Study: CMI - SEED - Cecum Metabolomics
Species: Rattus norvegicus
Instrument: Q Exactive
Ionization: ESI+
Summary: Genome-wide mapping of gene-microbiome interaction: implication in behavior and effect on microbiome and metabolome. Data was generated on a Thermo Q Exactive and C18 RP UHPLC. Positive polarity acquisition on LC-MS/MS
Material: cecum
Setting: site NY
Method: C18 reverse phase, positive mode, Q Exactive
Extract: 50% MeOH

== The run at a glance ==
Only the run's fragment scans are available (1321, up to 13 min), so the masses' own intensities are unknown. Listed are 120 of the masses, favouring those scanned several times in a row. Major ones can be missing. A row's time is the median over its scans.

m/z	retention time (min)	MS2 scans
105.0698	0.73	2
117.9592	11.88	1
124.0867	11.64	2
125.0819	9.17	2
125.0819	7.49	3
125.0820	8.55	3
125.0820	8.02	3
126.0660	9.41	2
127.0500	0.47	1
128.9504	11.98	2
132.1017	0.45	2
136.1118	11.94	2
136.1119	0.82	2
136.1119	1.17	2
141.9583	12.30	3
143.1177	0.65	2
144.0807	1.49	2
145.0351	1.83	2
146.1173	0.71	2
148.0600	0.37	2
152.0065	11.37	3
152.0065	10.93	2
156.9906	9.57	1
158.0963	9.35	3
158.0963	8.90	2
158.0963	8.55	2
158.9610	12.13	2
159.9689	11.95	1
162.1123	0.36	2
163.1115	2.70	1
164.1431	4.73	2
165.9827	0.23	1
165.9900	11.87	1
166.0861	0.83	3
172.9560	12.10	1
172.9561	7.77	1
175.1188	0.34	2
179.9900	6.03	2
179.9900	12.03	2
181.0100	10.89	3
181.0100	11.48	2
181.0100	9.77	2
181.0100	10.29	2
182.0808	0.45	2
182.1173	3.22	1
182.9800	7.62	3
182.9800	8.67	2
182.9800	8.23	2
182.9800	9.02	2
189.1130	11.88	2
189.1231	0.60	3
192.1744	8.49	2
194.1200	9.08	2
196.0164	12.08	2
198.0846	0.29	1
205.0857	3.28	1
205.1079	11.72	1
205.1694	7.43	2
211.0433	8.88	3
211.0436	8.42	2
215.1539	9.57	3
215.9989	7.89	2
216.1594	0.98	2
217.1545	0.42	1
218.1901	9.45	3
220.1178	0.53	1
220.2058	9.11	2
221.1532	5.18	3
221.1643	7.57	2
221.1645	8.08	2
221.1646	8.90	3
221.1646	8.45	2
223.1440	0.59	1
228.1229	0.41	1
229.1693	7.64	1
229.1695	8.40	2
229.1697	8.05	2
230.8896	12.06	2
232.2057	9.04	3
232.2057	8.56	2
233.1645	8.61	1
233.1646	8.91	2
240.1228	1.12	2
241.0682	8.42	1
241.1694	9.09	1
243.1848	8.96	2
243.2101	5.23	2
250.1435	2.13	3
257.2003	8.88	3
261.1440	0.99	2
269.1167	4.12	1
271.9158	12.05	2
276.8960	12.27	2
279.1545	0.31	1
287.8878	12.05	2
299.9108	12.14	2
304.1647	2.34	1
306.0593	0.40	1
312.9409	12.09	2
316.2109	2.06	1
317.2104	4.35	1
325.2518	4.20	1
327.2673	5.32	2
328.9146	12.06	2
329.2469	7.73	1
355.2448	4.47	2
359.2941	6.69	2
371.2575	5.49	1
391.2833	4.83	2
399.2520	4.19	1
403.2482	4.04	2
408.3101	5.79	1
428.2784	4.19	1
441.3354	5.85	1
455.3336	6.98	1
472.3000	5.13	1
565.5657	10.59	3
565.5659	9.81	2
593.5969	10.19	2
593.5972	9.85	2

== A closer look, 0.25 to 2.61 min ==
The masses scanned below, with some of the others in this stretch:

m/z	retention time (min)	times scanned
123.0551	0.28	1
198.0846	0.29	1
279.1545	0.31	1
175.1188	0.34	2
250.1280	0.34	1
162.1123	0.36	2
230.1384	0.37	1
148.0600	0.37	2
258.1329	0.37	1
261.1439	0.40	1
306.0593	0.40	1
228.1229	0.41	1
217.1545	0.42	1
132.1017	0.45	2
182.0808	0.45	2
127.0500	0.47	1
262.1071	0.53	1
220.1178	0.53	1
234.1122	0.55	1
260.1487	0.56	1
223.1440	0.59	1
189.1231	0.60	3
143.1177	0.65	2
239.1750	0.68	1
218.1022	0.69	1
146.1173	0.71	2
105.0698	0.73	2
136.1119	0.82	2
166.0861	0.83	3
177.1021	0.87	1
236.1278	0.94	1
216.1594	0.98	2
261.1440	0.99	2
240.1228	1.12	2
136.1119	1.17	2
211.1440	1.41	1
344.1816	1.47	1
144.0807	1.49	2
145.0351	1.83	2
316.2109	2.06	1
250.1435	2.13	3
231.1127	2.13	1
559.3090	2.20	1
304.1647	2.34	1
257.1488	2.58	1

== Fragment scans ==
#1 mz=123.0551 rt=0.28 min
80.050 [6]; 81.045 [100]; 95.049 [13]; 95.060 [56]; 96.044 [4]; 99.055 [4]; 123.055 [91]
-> Ion formula C6H7N2O+; adduct and structure open. Confidence 1.00.
Peak assignments: 123.055 C6H7N2O+ (precursor); 96.044 C5H6NO+ (loss of HCN); 95.060 C5H7N2+ (loss of CO); 81.045 C4H5N2+ (loss of C2H2O); 80.050 C5H6N+ (loss of HNCO)

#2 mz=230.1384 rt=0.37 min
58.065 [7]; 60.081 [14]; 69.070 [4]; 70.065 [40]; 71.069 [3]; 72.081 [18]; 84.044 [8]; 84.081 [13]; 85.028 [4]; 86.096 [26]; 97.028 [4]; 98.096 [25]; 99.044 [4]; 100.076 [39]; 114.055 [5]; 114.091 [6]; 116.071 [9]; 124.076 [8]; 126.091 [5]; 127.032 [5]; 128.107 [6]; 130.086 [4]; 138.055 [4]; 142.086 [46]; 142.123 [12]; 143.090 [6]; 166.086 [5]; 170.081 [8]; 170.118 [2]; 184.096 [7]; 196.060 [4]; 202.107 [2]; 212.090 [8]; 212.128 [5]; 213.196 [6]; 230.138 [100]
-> Ion formula C11H20NO4+; adduct and structure open. Confidence 0.93.
Peak assignments: 230.138 C11H20NO4+ (precursor); 212.128 C11H18NO3+ (loss of H2O); 202.107 C9H16NO4+ (loss of C2H4); 184.096 C9H14NO3+ (loss of C2H6O); 170.118 C9H16NO2+ (loss of C2H4O2); 170.081 C8H12NO3+ (loss of C3H8O); 166.086 C9H12NO2+; 142.123 C8H16NO+ (loss of C3H4O3); 142.086 C7H12NO2+ (loss of C4H8O2); 130.086 C6H12NO2+ (loss of C5H8O2); 128.107 C7H14NO+ (loss of C4H6O3); 126.091 C7H12NO+ (loss of C4H8O3); 124.076 C7H10NO+ (loss of C4H10O3); 116.071 C5H10NO2+ (loss of C6H10O2); 114.091 C6H12NO+ (loss of C5H8O3); 114.055 C5H8NO2+ (loss of C6H12O2); 100.076 C5H10NO+ (loss of C6H10O3); 99.044 C5H7O2+ (loss of C6H13NO2); 98.096 C6H12N+ (loss of C5H8O4); 97.028 C5H5O2+ (loss of C6H15NO2); 86.096 C5H12N+ (loss of C6H8O4); 85.028 C4H5O2+ (loss of C7H15NO2); 84.081 C5H10N+ (loss of C6H10O4); 84.044 C4H6NO+ (loss of C7H14O3); 72.081 C4H10N+ (loss of C7H10O4); 70.065 C4H8N+ (loss of C7H12O4); 69.070 C5H9+ (loss of C6H11NO4); 60.081 C3H10N+ (loss of C8H10O4); 58.065 C3H8N+ (loss of C8H12O4)

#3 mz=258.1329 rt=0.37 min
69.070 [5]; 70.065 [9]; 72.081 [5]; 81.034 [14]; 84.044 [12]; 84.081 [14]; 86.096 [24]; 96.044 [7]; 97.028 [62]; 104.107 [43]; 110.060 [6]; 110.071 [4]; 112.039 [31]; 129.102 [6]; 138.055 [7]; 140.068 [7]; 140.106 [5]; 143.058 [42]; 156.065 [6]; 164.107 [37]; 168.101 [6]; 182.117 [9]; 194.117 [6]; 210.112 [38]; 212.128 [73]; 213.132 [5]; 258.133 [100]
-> Ion formula C12H20NO5+; adduct and structure open. Confidence 0.99.
Peak assignments: 258.133 C12H20NO5+ (precursor); 212.128 C11H18NO3+ (loss of CH2O2); 210.112 C11H16NO3+ (loss of CH4O2); 194.117 C11H16NO2+ (loss of CH2O2 + H2O); 182.117 C10H16NO2+ (loss of C2H4O3); 168.101 C9H14NO2+ (loss of C3H6O3); 164.107 C10H14NO+ (loss of C2H6O4); 156.065 C7H10NO3+ (loss of C5H10O2); 140.106 C8H14NO+ (loss of C4H6O4); 138.055 C7H8NO2+ (loss of C5H12O3); 112.039 C5H6NO2+ (loss of C7H14O3); 110.060 C6H8NO+ (loss of C6H12O4); 104.107 C5H14NO+ (loss of C7H6O4); 97.028 C5H5O2+ (loss of C7H15NO3); 96.044 C5H6NO+ (loss of C7H14O4); 86.096 C5H12N+ (loss of C7H8O5); 84.081 C5H10N+ (loss of C7H10O5); 84.044 C4H6NO+ (loss of C8H14O4); 81.034 C5H5O+ (loss of C7H15NO4); 72.081 C4H10N+ (loss of C8H10O5); 70.065 C4H8N+ (loss of C8H12O5); 69.070 C5H9+ (loss of C7H11NO5)

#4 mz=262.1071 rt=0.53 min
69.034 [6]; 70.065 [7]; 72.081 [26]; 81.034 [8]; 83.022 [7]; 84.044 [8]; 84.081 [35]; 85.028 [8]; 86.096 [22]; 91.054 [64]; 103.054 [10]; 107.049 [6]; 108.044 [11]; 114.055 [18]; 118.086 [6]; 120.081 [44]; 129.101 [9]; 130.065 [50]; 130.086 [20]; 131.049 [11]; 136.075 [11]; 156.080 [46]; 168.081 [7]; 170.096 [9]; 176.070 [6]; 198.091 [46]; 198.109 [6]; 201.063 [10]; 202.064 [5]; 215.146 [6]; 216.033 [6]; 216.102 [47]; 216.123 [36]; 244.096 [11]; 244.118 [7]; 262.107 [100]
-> Ion formula C14H16NO4+; adduct and structure open. Confidence 0.99. Likely class: Carboxylic acids and derivatives.
Peak assignments: 262.107 C14H16NO4+ (precursor); 244.096 C14H14NO3+ (loss of H2O); 216.102 C13H14NO2+ (loss of CH2O2); 198.091 C13H12NO+ (loss of CH2O2 + H2O); 176.070 C10H10NO2+ (loss of C4H6O2); 170.096 C12H12N+ (loss of C2H4O4); 168.081 C12H10N+ (loss of C2H6O4); 156.080 C11H10N+ (loss of C3H6O4); 136.075 C8H10NO+ (loss of C6H6O3); 131.049 C9H7O+ (loss of C5H9NO3); 130.086 C6H12NO2+ (loss of C8H4O2); 130.065 C9H8N+ (loss of C5H8O4); 120.081 C8H10N+ (loss of C6H6O4); 114.055 C5H8NO2+ (loss of C9H8O2); 108.044 C6H6NO+ (loss of C8H10O3); 107.049 C7H7O+ (loss of C7H9NO3); 103.054 C8H7+ (loss of C6H9NO4); 91.054 C7H7+ (loss of C7H9NO4); 85.028 C4H5O2+ (loss of C10H11NO2); 84.081 C5H10N+ (loss of C9H6O4); 84.044 C4H6NO+ (loss of C10H10O3); 81.034 C5H5O+ (loss of C9H11NO3); 72.081 C4H10N+ (loss of C10H6O4); 70.065 C4H8N+ (loss of C10H8O4); 69.034 C4H5O+ (loss of C10H11NO3)

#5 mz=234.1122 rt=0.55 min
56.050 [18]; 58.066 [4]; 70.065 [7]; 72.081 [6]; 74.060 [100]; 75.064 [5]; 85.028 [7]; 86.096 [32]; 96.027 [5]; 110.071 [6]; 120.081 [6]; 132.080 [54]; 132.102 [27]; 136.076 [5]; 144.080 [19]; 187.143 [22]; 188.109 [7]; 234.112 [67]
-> Best ion formula, uncertain: C13H16NO3+. Confidence 0.52.
Peak assignments: 234.112 C13H16NO3+ (precursor); 144.080 C10H10N+ (loss of C3H6O3); 136.076 C8H10NO+ (loss of C5H6O2); 132.080 C9H10N+ (loss of C4H6O3); 120.081 C8H10N+ (loss of C5H6O3); 86.096 C5H12N+ (loss of C8H4O3); 85.028 C4H5O2+ (loss of C9H11NO); 74.060 C3H8NO+ (loss of C10H8O2); 72.081 C4H10N+ (loss of C9H6O3); 70.065 C4H8N+ (loss of C9H8O3); 58.066 C3H8N+ (loss of C10H8O3); 56.050 C3H6N+ (loss of C10H10O3)

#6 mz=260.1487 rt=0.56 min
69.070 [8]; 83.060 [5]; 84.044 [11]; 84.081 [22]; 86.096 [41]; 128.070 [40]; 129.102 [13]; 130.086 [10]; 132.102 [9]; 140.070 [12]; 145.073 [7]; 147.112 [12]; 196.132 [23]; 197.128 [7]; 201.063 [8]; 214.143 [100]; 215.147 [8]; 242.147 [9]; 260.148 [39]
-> Ion C12H22NO5+, likely [M+H]+ of C12H21NO5; structure open. Confidence 0.89.
Peak assignments: 260.148 C12H22NO5+ (precursor); 214.143 C11H20NO3+ (loss of CH2O2); 196.132 C11H18NO2+ (loss of CH2O2 + H2O); 140.070 C7H10NO2+ (loss of C5H12O3); 132.102 C6H14NO2+ (loss of C6H8O3); 130.086 C6H12NO2+ (loss of C6H10O3); 128.070 C6H10NO2+ (loss of C6H12O3); 86.096 C5H12N+ (loss of C7H10O5); 84.081 C5H10N+ (loss of C7H12O5); 84.044 C4H6NO+ (loss of C8H16O4); 69.070 C5H9+ (loss of C7H13NO5)

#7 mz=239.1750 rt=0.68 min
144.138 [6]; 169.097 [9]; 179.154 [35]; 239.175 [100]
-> Ion C13H23N2O2+, likely [M+H]+ of C13H22N2O2; structure open. Confidence 0.90.
Peak assignments: 239.175 C13H23N2O2+ (precursor); 179.154 C11H19N2+ (loss of C2H4O2); 169.097 C8H13N2O2+ (loss of C5H10); 144.138 C8H18NO+ (loss of C5H5NO)

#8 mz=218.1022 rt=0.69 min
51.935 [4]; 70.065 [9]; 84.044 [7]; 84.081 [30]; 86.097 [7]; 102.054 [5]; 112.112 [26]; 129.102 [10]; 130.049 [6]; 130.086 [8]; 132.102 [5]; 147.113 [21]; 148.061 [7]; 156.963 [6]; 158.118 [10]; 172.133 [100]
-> Best ion formula, uncertain: C9H16NO5+. The call may need more than this one scan. Much of the strong signal is not assigned to this ion.

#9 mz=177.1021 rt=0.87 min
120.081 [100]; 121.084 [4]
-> Ion formula C10H13N2O+; adduct and structure open. Possibly formed in the source. Confidence 0.99.
Peak assignments: 120.081 C8H10N+ (loss of C2H3NO)

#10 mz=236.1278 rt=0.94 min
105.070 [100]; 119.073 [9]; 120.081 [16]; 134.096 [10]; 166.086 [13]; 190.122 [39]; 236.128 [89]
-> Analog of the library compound (CC(O)C(NCCc1ccccc1)C(=O)O); mass difference +12.0000, +C. Ion C13H18NO3+, neutral C13H17NO3. The formula is firmer than the structure.
Peak assignments: 236.128 C13H18NO3+ (precursor); 190.122 C12H16NO+ (loss of CH2O2); 105.070 C8H9+ (loss of C5H9NO3)

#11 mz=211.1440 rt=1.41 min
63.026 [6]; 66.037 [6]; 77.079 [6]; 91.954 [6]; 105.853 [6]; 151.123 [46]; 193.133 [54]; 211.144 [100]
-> Ion C11H19N2O2+, likely [M+H]+ of C11H18N2O2; structure open. Confidence 0.94.
Peak assignments: 211.144 C11H19N2O2+ (precursor); 193.133 C11H17N2O+ (loss of H2O); 151.123 C9H15N2+ (loss of C2H4O2)

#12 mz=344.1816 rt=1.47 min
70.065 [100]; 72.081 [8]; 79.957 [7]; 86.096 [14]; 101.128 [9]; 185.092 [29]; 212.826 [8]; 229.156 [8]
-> [M+H]+ of C15H25N3O6; a weak lead is Asp-Pro-Ile, CCC(C)C(NC(=O)C1CCCN1C(=O)C(N)CC(=O)O)C(=O)O or something close to it. Confidence 0.52.
Peak assignments: 185.092 C8H13N2O3+ (loss of C7H13NO3); 86.096 C5H12N+; 72.081 C4H10N+; 70.065 C4H8N+
Structure candidates for C15H25N3O6 [M+H]+, most likely first: Asp-Pro-Ile, CCC(C)C(NC(=O)C1CCCN1C(=O)C(N)CC(=O)O)C(=O)O (24%); Asp-Pro-Leu, CC(C)CC(NC(=O)C1CCCN1C(=O)C(N)CC(=O)O)C(=O)O (16%); not listed (60%)

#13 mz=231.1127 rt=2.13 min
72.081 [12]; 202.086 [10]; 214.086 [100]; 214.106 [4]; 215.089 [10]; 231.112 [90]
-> Ion C13H15N2O2+, likely [M+H]+ of C13H14N2O2; structure open. Confidence 0.97.
Peak assignments: 231.112 C13H15N2O2+ (precursor); 214.086 C13H12NO2+ (loss of NH3); 202.086 C12H12NO2+ (loss of CH3N); 72.081 C4H10N+ (loss of C9H5NO2)

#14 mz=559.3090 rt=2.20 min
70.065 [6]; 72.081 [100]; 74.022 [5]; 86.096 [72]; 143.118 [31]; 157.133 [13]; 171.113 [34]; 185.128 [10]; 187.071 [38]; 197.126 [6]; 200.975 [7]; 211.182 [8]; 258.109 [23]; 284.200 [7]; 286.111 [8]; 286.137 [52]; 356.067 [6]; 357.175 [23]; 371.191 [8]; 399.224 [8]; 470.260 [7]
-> Ion C24H43N6O9+, likely [M+H]+ of C24H42N6O9; structure open. Confidence 0.92.
Peak assignments: 470.260 C21H36N5O7+ (loss of C3H7NO2); 371.191 C16H27N4O6+ (loss of C8H16N2O3); 357.175 C15H25N4O6+; 284.200 C19H26NO+; 258.109 C10H16N3O5+; 187.071 C7H11N2O4+; 185.128 C9H17N2O2+; 171.113 C8H15N2O2+; 157.133 C8H17N2O+; 143.118 C7H15N2O+; 86.096 C5H12N+; 72.081 C4H10N+; 70.065 C4H8N+

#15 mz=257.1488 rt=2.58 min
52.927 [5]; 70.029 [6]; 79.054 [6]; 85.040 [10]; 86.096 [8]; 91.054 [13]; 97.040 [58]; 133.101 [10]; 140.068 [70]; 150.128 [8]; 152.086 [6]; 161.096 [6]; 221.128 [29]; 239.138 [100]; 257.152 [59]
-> Neutral losses: H2O to 239.138, 2 H2O to 221.128. Low-mass fragments fit 150.128 C10H16N+, 97.040 C4H5N2O+, 91.054 C7H7+, 86.096 C5H12N+, 85.040 C3H5N2O+, 79.054 C6H7+, 70.029 C3H4NO+. No formula scored well. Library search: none.

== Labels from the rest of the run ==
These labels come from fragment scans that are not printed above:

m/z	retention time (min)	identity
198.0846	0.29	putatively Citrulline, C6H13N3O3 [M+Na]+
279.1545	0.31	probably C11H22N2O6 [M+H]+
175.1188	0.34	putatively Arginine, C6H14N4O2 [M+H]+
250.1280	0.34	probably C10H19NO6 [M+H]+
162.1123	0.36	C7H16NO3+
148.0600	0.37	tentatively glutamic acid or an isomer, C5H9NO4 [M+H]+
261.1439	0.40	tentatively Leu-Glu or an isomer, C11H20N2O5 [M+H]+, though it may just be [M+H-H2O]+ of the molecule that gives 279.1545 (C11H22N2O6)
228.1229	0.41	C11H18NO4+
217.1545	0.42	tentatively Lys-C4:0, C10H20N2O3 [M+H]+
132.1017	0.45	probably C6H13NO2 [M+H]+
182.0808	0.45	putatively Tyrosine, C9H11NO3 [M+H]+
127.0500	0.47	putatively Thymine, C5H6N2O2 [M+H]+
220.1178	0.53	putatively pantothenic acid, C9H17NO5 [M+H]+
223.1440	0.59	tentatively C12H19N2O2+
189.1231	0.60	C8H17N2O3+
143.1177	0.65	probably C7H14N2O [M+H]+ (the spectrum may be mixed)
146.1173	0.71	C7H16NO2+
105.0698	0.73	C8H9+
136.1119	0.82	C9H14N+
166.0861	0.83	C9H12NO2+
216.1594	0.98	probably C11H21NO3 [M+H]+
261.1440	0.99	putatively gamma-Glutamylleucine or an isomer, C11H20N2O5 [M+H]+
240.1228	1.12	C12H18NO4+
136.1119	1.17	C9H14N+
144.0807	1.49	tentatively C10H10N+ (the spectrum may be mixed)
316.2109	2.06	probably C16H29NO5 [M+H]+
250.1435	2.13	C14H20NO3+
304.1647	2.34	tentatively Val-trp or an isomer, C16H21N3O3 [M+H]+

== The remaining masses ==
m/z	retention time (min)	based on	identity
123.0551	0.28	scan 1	C6H7N2O+
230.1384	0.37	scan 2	C11H20NO4+
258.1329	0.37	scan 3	C12H20NO5+
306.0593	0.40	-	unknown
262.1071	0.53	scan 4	C14H16NO4+
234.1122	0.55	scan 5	tentatively C13H16NO3+
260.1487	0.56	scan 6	probably C12H21NO5 [M+H]+
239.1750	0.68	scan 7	probably C13H22N2O2 [M+H]+
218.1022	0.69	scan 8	tentatively C9H16NO5+ (the spectrum may be mixed)
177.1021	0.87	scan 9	C10H13N2O+
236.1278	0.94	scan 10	C13H18NO3+
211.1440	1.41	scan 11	probably C11H18N2O2 [M+H]+
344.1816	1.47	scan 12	tentatively Asp-Pro-Ile or an isomer, C15H25N3O6 [M+H]+
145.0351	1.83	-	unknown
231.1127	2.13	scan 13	probably C13H14N2O2 [M+H]+
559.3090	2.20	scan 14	probably C24H42N6O9 [M+H]+
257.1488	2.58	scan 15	unknown